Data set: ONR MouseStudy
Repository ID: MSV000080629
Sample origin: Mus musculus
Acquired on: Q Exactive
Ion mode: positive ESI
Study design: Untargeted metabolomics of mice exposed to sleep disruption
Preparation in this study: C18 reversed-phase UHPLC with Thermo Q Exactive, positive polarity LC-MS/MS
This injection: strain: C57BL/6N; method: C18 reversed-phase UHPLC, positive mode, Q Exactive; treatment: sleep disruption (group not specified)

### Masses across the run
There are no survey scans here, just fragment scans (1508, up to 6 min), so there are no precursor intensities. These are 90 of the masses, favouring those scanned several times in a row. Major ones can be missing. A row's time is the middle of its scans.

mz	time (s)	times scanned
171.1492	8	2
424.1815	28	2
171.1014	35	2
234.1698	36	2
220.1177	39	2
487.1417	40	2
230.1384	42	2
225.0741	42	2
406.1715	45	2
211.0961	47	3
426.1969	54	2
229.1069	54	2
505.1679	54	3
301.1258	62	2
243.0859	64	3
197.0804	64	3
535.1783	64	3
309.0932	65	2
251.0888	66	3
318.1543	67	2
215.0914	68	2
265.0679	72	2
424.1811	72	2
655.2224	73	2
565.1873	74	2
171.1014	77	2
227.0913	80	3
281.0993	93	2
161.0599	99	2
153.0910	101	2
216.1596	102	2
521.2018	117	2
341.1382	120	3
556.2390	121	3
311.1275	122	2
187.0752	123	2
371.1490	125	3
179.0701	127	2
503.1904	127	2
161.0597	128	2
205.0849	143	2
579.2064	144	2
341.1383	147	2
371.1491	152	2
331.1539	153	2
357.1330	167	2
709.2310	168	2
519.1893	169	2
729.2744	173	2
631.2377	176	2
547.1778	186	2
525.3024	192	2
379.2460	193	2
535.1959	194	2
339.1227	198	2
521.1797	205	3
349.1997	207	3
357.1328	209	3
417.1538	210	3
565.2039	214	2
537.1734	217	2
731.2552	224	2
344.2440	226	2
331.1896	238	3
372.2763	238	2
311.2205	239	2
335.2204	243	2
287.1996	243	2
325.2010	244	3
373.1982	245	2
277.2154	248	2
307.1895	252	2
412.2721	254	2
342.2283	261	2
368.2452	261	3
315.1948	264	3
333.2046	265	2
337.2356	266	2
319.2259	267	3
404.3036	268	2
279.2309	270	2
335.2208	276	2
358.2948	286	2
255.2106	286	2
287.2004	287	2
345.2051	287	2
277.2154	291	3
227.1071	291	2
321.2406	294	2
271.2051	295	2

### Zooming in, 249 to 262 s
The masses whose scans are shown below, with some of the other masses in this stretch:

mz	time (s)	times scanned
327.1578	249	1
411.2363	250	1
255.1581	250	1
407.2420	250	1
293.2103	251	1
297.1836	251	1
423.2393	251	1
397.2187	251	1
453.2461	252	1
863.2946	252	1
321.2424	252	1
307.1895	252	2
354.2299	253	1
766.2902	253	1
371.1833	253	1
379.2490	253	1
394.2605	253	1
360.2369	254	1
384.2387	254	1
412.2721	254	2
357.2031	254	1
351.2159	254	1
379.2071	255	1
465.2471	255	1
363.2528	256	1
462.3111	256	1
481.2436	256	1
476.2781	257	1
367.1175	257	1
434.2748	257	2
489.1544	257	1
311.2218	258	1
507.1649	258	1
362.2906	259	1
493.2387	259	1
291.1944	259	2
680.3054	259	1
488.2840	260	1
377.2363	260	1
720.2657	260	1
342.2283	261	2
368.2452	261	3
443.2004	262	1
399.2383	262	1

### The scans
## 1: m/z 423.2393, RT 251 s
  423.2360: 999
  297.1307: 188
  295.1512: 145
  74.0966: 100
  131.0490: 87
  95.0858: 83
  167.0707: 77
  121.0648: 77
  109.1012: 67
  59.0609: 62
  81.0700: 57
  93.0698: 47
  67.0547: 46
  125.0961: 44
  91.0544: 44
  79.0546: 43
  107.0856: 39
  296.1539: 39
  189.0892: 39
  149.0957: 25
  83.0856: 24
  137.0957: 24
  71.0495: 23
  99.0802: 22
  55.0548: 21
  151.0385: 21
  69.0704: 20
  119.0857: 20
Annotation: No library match. Formula: undetermined. Low-mass fragments fit 119.0857 C9H11+, 109.1012 C8H13+, 107.0856 C8H11+, 95.0858 C7H11+, 93.0698 C7H9+, 91.0544 C7H7+, 83.0856 C6H11+, 81.0700 C6H9+, 79.0546 C6H7+, 74.0966 C4H12N+, 71.0495 C4H7O+, 69.0704 C5H9+, 67.0547 C5H7+, 59.0609 C2H7N2+, 55.0548 C4H7+. Commonly read as 91.0544 (benzyl or tropylium), though other structures fit.

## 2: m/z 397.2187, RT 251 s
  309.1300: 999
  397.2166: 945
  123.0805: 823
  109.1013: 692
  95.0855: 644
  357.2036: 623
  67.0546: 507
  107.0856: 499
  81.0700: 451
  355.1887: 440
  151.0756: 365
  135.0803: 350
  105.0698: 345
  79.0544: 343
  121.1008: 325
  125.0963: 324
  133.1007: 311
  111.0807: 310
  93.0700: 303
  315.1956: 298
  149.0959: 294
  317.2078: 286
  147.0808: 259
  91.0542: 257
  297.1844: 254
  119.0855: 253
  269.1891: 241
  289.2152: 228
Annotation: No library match. Formula: undetermined. Low-mass fragments fit 133.1007 C10H13+, 125.0963 C8H13O+, 121.1008 C9H13+, 119.0855 C9H11+, 111.0807 C7H11O+, 109.1013 C8H13+, 107.0856 C8H11+, 105.0698 C8H9+, 95.0855 C7H11+, 93.0700 C7H9+, 91.0542 C7H7+, 81.0700 C6H9+, 79.0544 C6H7+, 67.0546 C5H7+. Commonly read as 91.0542 (benzyl or tropylium), though other structures fit.

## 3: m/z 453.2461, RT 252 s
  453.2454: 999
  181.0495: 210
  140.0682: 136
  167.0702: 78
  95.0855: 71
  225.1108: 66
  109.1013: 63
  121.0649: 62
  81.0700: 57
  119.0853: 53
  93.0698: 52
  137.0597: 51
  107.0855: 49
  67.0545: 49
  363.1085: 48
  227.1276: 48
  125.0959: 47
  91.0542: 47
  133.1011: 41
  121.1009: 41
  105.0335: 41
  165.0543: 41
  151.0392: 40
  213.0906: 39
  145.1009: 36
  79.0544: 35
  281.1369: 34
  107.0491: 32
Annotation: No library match. Formula: undetermined. Low-mass fragments fit 145.1009 C11H13+, 133.1011 C10H13+, 121.1009 C9H13+, 119.0853 C9H11+, 109.1013 C8H13+, 107.0855 C8H11+, 95.0855 C7H11+, 93.0698 C7H9+, 91.0542 C7H7+, 81.0700 C6H9+, 79.0544 C6H7+, 67.0545 C5H7+. Commonly read as 91.0542 (benzyl or tropylium), though other structures fit.

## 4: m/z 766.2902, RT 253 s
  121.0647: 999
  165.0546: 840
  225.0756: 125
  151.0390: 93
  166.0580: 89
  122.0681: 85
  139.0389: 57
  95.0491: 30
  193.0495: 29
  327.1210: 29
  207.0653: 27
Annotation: Ion C36H48NO17+, likely [M+NH4]+ of C36H44O17; structure open. (p = 0.75).
Fragment ions:
  m/z 139.0389 C7H7O3+
  m/z 151.0390 C8H7O3+
  m/z 165.0546 C9H9O3+
  m/z 225.0756 C11H13O5+

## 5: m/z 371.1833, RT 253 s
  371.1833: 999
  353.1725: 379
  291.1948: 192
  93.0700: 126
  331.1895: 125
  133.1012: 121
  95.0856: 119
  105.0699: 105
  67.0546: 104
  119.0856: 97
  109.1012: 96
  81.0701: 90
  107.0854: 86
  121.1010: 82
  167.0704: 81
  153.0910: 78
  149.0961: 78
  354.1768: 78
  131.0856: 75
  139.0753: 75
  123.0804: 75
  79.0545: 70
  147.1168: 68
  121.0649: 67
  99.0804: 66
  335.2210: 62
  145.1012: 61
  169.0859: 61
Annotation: Ion C20H28NaO5+, likely [M+Na]+ of C20H28O5; structure open. This scan alone may not settle the call. (p = 0.88).
Fragment ions:
  m/z 67.0546 C5H7+
  m/z 79.0545 C6H7+
  m/z 81.0701 C6H9+
  m/z 93.0700 C7H9+
  m/z 95.0856 C7H11+
  m/z 99.0804 C6H11O+
  m/z 105.0699 C8H9+
  m/z 107.0854 C8H11+
  m/z 109.1012 C8H13+
  m/z 119.0856 C9H11+
  m/z 121.1010 C9H13+
  m/z 123.0804 C8H11O+
  m/z 131.0856 C10H11+
  m/z 133.1012 C10H13+
  m/z 139.0753 C8H11O2+
  m/z 145.1012 C11H13+
  m/z 147.1168 C11H15+
  m/z 149.0961 C10H13O+
  m/z 153.0910 C9H13O2+
  m/z 167.0704 C9H11O3+
  m/z 169.0859 C9H13O3+
  m/z 291.1948 C18H27O3+ loss of C2HNaO2
  m/z 353.1725 C20H26NaO4+ loss of H2O
  m/z 371.1833 precursor

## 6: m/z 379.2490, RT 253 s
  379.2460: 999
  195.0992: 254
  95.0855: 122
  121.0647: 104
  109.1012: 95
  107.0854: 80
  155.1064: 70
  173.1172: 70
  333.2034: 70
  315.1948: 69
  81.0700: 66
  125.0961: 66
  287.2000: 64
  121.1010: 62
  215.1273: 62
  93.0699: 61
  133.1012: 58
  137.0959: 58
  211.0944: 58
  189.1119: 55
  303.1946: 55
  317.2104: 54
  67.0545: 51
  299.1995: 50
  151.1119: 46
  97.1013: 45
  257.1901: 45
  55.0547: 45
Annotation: Ion formula probably C22H35O5+. This scan alone may not settle the call. (p = 0.83).
Fragment ions:
  m/z 55.0547 C4H7+
  m/z 67.0545 C5H7+
  m/z 81.0700 C6H9+
  m/z 93.0699 C7H9+
  m/z 95.0855 C7H11+
  m/z 97.1013 C7H13+
  m/z 107.0854 C8H11+
  m/z 109.1012 C8H13+
  m/z 121.1010 C9H13+
  m/z 125.0961 C8H13O+
  m/z 133.1012 C10H13+
  m/z 137.0959 C9H13O+
  m/z 151.1119 C10H15O+
  m/z 155.1064 C9H15O2+
  m/z 173.1172 C9H17O3+
  m/z 189.1119 C9H17O4+
  m/z 215.1273 C11H19O4+
  m/z 257.1901 C18H25O+
  m/z 287.2000 C19H27O2+ loss of C3H8O3
  m/z 299.1995 C20H27O2+
  m/z 303.1946 C19H27O3+ loss of C3H8O2
  m/z 315.1948 C20H27O3+
  m/z 317.2104 C20H29O3+ loss of C2H6O2
  m/z 379.2460 precursor

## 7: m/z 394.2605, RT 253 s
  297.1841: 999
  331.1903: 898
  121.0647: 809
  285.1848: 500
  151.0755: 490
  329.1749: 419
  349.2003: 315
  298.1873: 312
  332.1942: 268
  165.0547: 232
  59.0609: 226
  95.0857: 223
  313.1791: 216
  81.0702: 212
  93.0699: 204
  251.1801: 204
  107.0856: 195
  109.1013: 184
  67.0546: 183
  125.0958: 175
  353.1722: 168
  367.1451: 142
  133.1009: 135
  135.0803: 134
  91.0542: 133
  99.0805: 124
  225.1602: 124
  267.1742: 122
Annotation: Ion formula probably C22H36NO5+. This scan alone may not settle the call. (p = 0.65).
Fragment ions:
  m/z 67.0546 C5H7+
  m/z 81.0702 C6H9+
  m/z 91.0542 C7H7+
  m/z 93.0699 C7H9+
  m/z 95.0857 C7H11+
  m/z 99.0805 C6H11O+
  m/z 107.0856 C8H11+
  m/z 109.1013 C8H13+
  m/z 125.0958 C8H13O+
  m/z 133.1009 C10H13+
  m/z 135.0803 C9H11O+
  m/z 151.0755 C9H11O2+
  m/z 165.0547 C9H9O3+
  m/z 251.1801 C19H23+
  m/z 267.1742 C19H23O+
  m/z 285.1848 C19H25O2+
  m/z 297.1841 C20H25O2+
  m/z 313.1791 C20H25O3+
  m/z 331.1903 C20H27O4+
  m/z 349.2003 C20H29O5+ loss of C2H7N

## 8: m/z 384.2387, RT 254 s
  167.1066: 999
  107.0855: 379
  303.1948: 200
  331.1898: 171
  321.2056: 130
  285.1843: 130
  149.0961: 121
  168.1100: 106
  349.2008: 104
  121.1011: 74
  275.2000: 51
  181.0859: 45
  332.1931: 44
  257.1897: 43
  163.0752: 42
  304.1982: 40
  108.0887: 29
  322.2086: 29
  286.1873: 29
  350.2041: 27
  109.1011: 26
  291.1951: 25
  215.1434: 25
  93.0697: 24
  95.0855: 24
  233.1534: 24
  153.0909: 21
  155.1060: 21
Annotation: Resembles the [M+NH4]+ spectrum of 9-hydroxy-7-(2-hydroxypropan-2-yl)-1,4a-dimethyl-2,3,4,9,10,10a-hexahydrophenanthrene-1-carboxylic acid (CC(C)(O)c1ccc2c(c1)C(O)CC1C(C)(C(=O)O)CCCC21C, m/z 350.2326); the precursor differs by +H2O2. Ion C20H34NO6+, neutral C20H30O6. Probably two hydroxyls across a double bond; the site is not known. Treat the relationship as a lead only.
Fragment ions:
  m/z 93.0697 C7H9+
  m/z 95.0855 C7H11+
  m/z 107.0855 C8H11+
  m/z 109.1011 C8H13+
  m/z 121.1011 C9H13+
  m/z 149.0961 C10H13O+
  m/z 155.1060 C9H15O2+
  m/z 163.0752 C10H11O2+
  m/z 167.1066 C10H15O2+
  m/z 233.1534 C15H21O2+
  m/z 275.2000 C18H27O2+
  m/z 285.1843 C19H25O2+
  m/z 303.1948 C19H27O3+
  m/z 321.2056 C19H29O4+ loss of CH5NO2
  m/z 331.1898 C20H27O4+ loss of 2 H2O + NH3
  m/z 349.2008 C20H29O5+ loss of H2O + NH3

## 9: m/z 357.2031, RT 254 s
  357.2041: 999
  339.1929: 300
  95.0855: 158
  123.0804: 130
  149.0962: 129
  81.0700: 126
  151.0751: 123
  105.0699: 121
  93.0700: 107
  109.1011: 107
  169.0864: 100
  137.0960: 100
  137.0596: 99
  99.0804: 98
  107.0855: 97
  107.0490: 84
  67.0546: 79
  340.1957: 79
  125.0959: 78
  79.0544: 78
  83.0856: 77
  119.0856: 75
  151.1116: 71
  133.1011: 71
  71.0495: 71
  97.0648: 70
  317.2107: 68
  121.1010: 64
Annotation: Ion formula probably C20H30NaO4+. (p = 0.86).
Fragment ions:
  m/z 67.0546 C5H7+
  m/z 71.0495 C4H7O+
  m/z 79.0544 C6H7+
  m/z 81.0700 C6H9+
  m/z 83.0856 C6H11+
  m/z 93.0700 C7H9+
  m/z 95.0855 C7H11+
  m/z 97.0648 C6H9O+
  m/z 99.0804 C6H11O+
  m/z 105.0699 C8H9+
  m/z 107.0490 C7H7O+
  m/z 107.0855 C8H11+
  m/z 109.1011 C8H13+
  m/z 119.0856 C9H11+
  m/z 121.1010 C9H13+
  m/z 123.0804 C8H11O+
  m/z 125.0959 C8H13O+
  m/z 133.1011 C10H13+
  m/z 137.0960 C9H13O+
  m/z 149.0962 C10H13O+
  m/z 151.0751 C9H11O2+
  m/z 151.1116 C10H15O+
  m/z 169.0864 C9H13O3+
  m/z 317.2107 C20H29O3+ loss of HNaO
  m/z 339.1929 C20H28NaO3+ loss of H2O
  m/z 357.2041 precursor

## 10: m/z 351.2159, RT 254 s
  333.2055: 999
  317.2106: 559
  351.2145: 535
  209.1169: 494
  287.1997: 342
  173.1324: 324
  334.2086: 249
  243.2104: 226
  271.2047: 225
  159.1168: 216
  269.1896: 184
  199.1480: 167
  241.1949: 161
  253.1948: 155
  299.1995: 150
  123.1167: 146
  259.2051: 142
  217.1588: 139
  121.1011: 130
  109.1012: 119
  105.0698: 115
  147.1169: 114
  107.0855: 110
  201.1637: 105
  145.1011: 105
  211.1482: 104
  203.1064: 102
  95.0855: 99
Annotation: Ion formula C20H31O5+; adduct and structure open. (p = 1.00).
Fragment ions:
  m/z 95.0855 C7H11+
  m/z 105.0698 C8H9+
  m/z 107.0855 C8H11+
  m/z 109.1012 C8H13+
  m/z 121.1011 C9H13+
  m/z 123.1167 C9H15+
  m/z 145.1011 C11H13+
  m/z 147.1169 C11H15+
  m/z 159.1168 C12H15+
  m/z 173.1324 C13H17+
  m/z 199.1480 C15H19+
  m/z 201.1637 C15H21+
  m/z 203.1064 C13H15O2+
  m/z 209.1169 C12H17O3+
  m/z 217.1588 C15H21O+
  m/z 241.1949 C18H25+
  m/z 243.2104 C18H27+
  m/z 253.1948 C19H25+
  m/z 259.2051 C18H27O+ loss of C2H4O4
  m/z 269.1896 C19H25O+
  m/z 271.2047 C19H27O+ loss of CH4O4
  m/z 287.1997 C19H27O2+ loss of CH2O2 + H2O
  m/z 333.2055 C20H29O4+ loss of H2O
  m/z 351.2145 precursor

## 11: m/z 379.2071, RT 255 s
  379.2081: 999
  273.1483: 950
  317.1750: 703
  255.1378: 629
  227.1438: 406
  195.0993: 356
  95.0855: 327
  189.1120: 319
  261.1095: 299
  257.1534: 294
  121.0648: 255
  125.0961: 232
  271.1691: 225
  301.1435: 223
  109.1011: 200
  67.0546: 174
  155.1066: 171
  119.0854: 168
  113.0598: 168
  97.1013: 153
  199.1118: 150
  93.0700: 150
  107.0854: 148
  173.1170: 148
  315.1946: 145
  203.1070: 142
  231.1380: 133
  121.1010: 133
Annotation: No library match. Formula: undetermined. Low-mass fragments fit 121.1010 C9H13+, 119.0854 C9H11+, 109.1011 C8H13+, 107.0854 C8H11+, 97.1013 C7H13+, 95.0855 C7H11+, 93.0700 C7H9+, 67.0546 C5H7+.

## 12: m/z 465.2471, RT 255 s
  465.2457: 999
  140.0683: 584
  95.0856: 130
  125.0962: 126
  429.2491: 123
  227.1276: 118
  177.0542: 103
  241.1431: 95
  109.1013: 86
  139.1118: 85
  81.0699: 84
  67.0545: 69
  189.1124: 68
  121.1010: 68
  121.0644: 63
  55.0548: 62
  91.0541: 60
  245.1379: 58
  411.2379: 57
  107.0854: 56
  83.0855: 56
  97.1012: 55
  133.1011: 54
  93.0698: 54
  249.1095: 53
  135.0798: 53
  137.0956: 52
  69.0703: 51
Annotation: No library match. Formula: undetermined. Low-mass fragments fit 133.1011 C10H13+, 121.1010 C9H13+, 109.1013 C8H13+, 107.0854 C8H11+, 97.1012 C7H13+, 95.0856 C7H11+, 93.0698 C7H9+, 91.0541 C7H7+, 83.0855 C6H11+, 81.0699 C6H9+, 69.0703 C5H9+, 67.0545 C5H7+, 55.0548 C4H7+.

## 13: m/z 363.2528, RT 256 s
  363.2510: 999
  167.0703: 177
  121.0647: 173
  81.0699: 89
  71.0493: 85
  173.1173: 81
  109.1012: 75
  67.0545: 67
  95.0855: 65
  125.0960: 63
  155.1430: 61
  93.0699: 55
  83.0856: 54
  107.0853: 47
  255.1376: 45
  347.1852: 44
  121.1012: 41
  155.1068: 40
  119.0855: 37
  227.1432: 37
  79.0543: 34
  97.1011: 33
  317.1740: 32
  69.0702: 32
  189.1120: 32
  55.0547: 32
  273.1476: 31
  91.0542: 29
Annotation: Ion formula probably C22H35O4+. (p = 0.85).
Fragment ions:
  m/z 55.0547 C4H7+
  m/z 67.0545 C5H7+
  m/z 69.0702 C5H9+
  m/z 71.0493 C4H7O+
  m/z 79.0543 C6H7+
  m/z 81.0699 C6H9+
  m/z 83.0856 C6H11+
  m/z 91.0542 C7H7+
  m/z 93.0699 C7H9+
  m/z 95.0855 C7H11+
  m/z 97.1011 C7H13+
  m/z 107.0853 C8H11+
  m/z 109.1012 C8H13+
  m/z 119.0855 C9H11+
  m/z 121.1012 C9H13+
  m/z 125.0960 C8H13O+
  m/z 155.1068 C9H15O2+
  m/z 155.1430 C10H19O+
  m/z 167.0703 C9H11O3+
  m/z 173.1173 C9H17O3+
  m/z 189.1120 C9H17O4+
  m/z 363.2510 precursor

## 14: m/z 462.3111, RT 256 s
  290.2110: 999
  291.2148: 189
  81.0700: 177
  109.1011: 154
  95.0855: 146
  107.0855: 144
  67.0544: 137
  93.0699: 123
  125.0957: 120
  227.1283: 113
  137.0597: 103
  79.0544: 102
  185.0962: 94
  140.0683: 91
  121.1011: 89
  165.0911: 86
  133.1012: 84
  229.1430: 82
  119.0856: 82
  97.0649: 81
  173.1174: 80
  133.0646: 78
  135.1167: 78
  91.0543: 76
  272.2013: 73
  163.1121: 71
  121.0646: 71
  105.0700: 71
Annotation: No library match. Formula: undetermined. Low-mass fragments fit 163.1121 C11H15O+, 135.1167 C10H15+, 133.1012 C10H13+, 121.1011 C9H13+, 119.0856 C9H11+, 109.1011 C8H13+, 107.0855 C8H11+, 105.0700 C8H9+, 95.0855 C7H11+, 93.0699 C7H9+, 91.0543 C7H7+, 81.0700 C6H9+, 79.0544 C6H7+, 67.0544 C5H7+.

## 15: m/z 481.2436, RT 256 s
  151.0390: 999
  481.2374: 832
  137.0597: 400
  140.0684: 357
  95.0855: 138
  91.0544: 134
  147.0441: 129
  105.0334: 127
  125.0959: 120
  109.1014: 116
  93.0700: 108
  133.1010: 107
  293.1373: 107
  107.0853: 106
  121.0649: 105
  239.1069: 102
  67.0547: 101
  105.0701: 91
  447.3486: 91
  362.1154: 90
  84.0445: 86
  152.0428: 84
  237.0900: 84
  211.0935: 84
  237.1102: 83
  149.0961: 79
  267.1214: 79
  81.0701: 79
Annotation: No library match. Formula: undetermined. Low-mass fragments fit 133.1010 C10H13+, 109.1014 C8H13+, 107.0853 C8H11+, 105.0701 C8H9+, 95.0855 C7H11+, 93.0700 C7H9+, 91.0544 C7H7+, 84.0445 C4H6NO+, 81.0701 C6H9+, 67.0547 C5H7+.

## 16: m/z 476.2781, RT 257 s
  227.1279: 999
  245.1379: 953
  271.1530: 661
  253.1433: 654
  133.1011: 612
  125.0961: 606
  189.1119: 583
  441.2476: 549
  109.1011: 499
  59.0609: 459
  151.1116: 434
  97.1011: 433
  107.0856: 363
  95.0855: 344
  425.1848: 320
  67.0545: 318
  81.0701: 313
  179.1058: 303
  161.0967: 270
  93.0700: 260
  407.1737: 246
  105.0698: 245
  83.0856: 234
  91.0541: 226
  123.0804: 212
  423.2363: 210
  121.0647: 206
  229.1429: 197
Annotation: Ion C23H43NO7P+, likely [M+H]+ of C23H42NO7P; structure open. This scan alone may not settle the call. (p = 0.79).
Fragment ions:
  m/z 67.0545 C5H7+
  m/z 81.0701 C6H9+
  m/z 83.0856 C6H11+
  m/z 91.0541 C7H7+
  m/z 93.0700 C7H9+
  m/z 95.0855 C7H11+
  m/z 97.1011 C7H13+
  m/z 105.0698 C8H9+
  m/z 107.0856 C8H11+
  m/z 109.1011 C8H13+
  m/z 123.0804 C8H11O+
  m/z 125.0961 C8H13O+
  m/z 133.1011 C10H13+
  m/z 151.1116 C10H15O+
  m/z 161.0967 C11H13O+
  m/z 179.1058 C11H15O2+
  m/z 189.1119 C9H17O4+
  m/z 227.1279 C12H19O4+
  m/z 229.1429 C12H21O4+
  m/z 253.1433 C14H21O4+

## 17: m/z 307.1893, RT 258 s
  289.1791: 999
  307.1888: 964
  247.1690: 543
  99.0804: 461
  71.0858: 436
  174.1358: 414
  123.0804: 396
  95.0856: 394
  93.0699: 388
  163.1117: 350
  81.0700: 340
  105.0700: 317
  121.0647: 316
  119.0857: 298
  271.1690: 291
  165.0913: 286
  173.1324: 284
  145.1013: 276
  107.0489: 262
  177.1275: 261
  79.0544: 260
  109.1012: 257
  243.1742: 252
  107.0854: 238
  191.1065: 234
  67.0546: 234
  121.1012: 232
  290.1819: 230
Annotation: Ion formula C18H27O4+; adduct and structure open. (p = 0.99).
Fragment ions:
  m/z 67.0546 C5H7+
  m/z 71.0858 C5H11+
  m/z 79.0544 C6H7+
  m/z 81.0700 C6H9+
  m/z 93.0699 C7H9+
  m/z 95.0856 C7H11+
  m/z 99.0804 C6H11O+
  m/z 105.0700 C8H9+
  m/z 107.0489 C7H7O+
  m/z 107.0854 C8H11+
  m/z 109.1012 C8H13+
  m/z 119.0857 C9H11+
  m/z 121.1012 C9H13+
  m/z 123.0804 C8H11O+
  m/z 145.1013 C11H13+
  m/z 163.1117 C11H15O+
  m/z 165.0913 C10H13O2+
  m/z 173.1324 C13H17+
  m/z 177.1275 C12H17O+
  m/z 191.1065 C12H15O2+
  m/z 243.1742 C17H23O+ loss of CH2O2 + H2O
  m/z 247.1690 C16H23O2+ loss of C2H4O2
  m/z 271.1690 C18H23O2+ loss of 2 H2O
  m/z 289.1791 C18H25O3+ loss of H2O
  m/z 307.1888 precursor

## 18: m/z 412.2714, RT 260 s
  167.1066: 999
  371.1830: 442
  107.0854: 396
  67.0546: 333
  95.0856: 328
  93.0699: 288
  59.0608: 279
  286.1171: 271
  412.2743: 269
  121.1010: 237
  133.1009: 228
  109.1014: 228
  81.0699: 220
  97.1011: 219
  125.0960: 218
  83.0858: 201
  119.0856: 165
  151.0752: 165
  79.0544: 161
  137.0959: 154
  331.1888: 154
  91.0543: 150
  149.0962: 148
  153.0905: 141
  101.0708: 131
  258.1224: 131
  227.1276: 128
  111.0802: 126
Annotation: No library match. Formula: undetermined. Low-mass fragments fit 133.1009 C10H13+, 121.1010 C9H13+, 119.0856 C9H11+, 109.1014 C8H13+, 107.0854 C8H11+, 101.0708 C4H9N2O+, 97.1011 C7H13+, 95.0856 C7H11+, 93.0699 C7H9+, 91.0543 C7H7+, 83.0858 C6H11+, 81.0699 C6H9+, 79.0544 C6H7+, 67.0546 C5H7+, 59.0608 C2H7N2+.

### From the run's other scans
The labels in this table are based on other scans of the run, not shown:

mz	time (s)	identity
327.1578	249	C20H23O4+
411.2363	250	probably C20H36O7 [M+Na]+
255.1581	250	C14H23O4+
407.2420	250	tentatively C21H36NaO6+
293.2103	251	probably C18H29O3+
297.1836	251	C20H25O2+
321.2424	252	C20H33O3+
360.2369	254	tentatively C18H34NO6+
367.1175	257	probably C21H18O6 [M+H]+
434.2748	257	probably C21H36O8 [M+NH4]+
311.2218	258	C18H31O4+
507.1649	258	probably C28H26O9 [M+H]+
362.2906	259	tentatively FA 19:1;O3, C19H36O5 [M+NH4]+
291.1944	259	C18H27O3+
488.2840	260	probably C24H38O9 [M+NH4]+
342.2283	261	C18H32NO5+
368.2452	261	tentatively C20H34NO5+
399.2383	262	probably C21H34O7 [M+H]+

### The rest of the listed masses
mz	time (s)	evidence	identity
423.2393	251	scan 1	not assigned
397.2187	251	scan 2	not assigned
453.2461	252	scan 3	not assigned
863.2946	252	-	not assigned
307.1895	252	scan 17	C18H27O4+
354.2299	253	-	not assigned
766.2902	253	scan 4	probably C36H44O17 [M+NH4]+
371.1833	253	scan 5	probably C20H28O5 [M+Na]+
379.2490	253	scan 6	tentatively C22H35O5+
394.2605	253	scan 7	tentatively C22H36NO5+
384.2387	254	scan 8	probably C20H30O6 [M+NH4]+
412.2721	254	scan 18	not assigned
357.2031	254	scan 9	tentatively C20H30NaO4+
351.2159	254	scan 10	C20H31O5+
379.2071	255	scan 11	not assigned
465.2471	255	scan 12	not assigned
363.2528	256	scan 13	tentatively C22H35O4+
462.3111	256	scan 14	not assigned
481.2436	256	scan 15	not assigned
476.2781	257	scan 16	probably C23H42NO7P [M+H]+
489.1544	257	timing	probably [M+H-H2O]+ of the molecule that gives 507.1649 (C28H26O9)
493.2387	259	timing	probably [M+Na]+ of the molecule that gives 488.2840 (C24H38O9)
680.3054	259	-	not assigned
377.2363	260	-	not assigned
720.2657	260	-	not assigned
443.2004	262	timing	probably [M+2Na-H]+ of the molecule that gives 399.2383 (C21H34O7)

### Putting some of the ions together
- At 258 s, 2 masses probably come from one molecule, C28H26O9: 507.1649 [M+H]+ and 489.1544 [M+H-H2O]+.
- At 260 s, 2 masses probably come from one molecule, C24H38O9: 488.2840 [M+NH4]+ and 493.2387 [M+Na]+.
- At 262 s, 2 masses probably come from one molecule, C21H34O7: 399.2383 [M+H]+ and 443.2004 [M+2Na-H]+.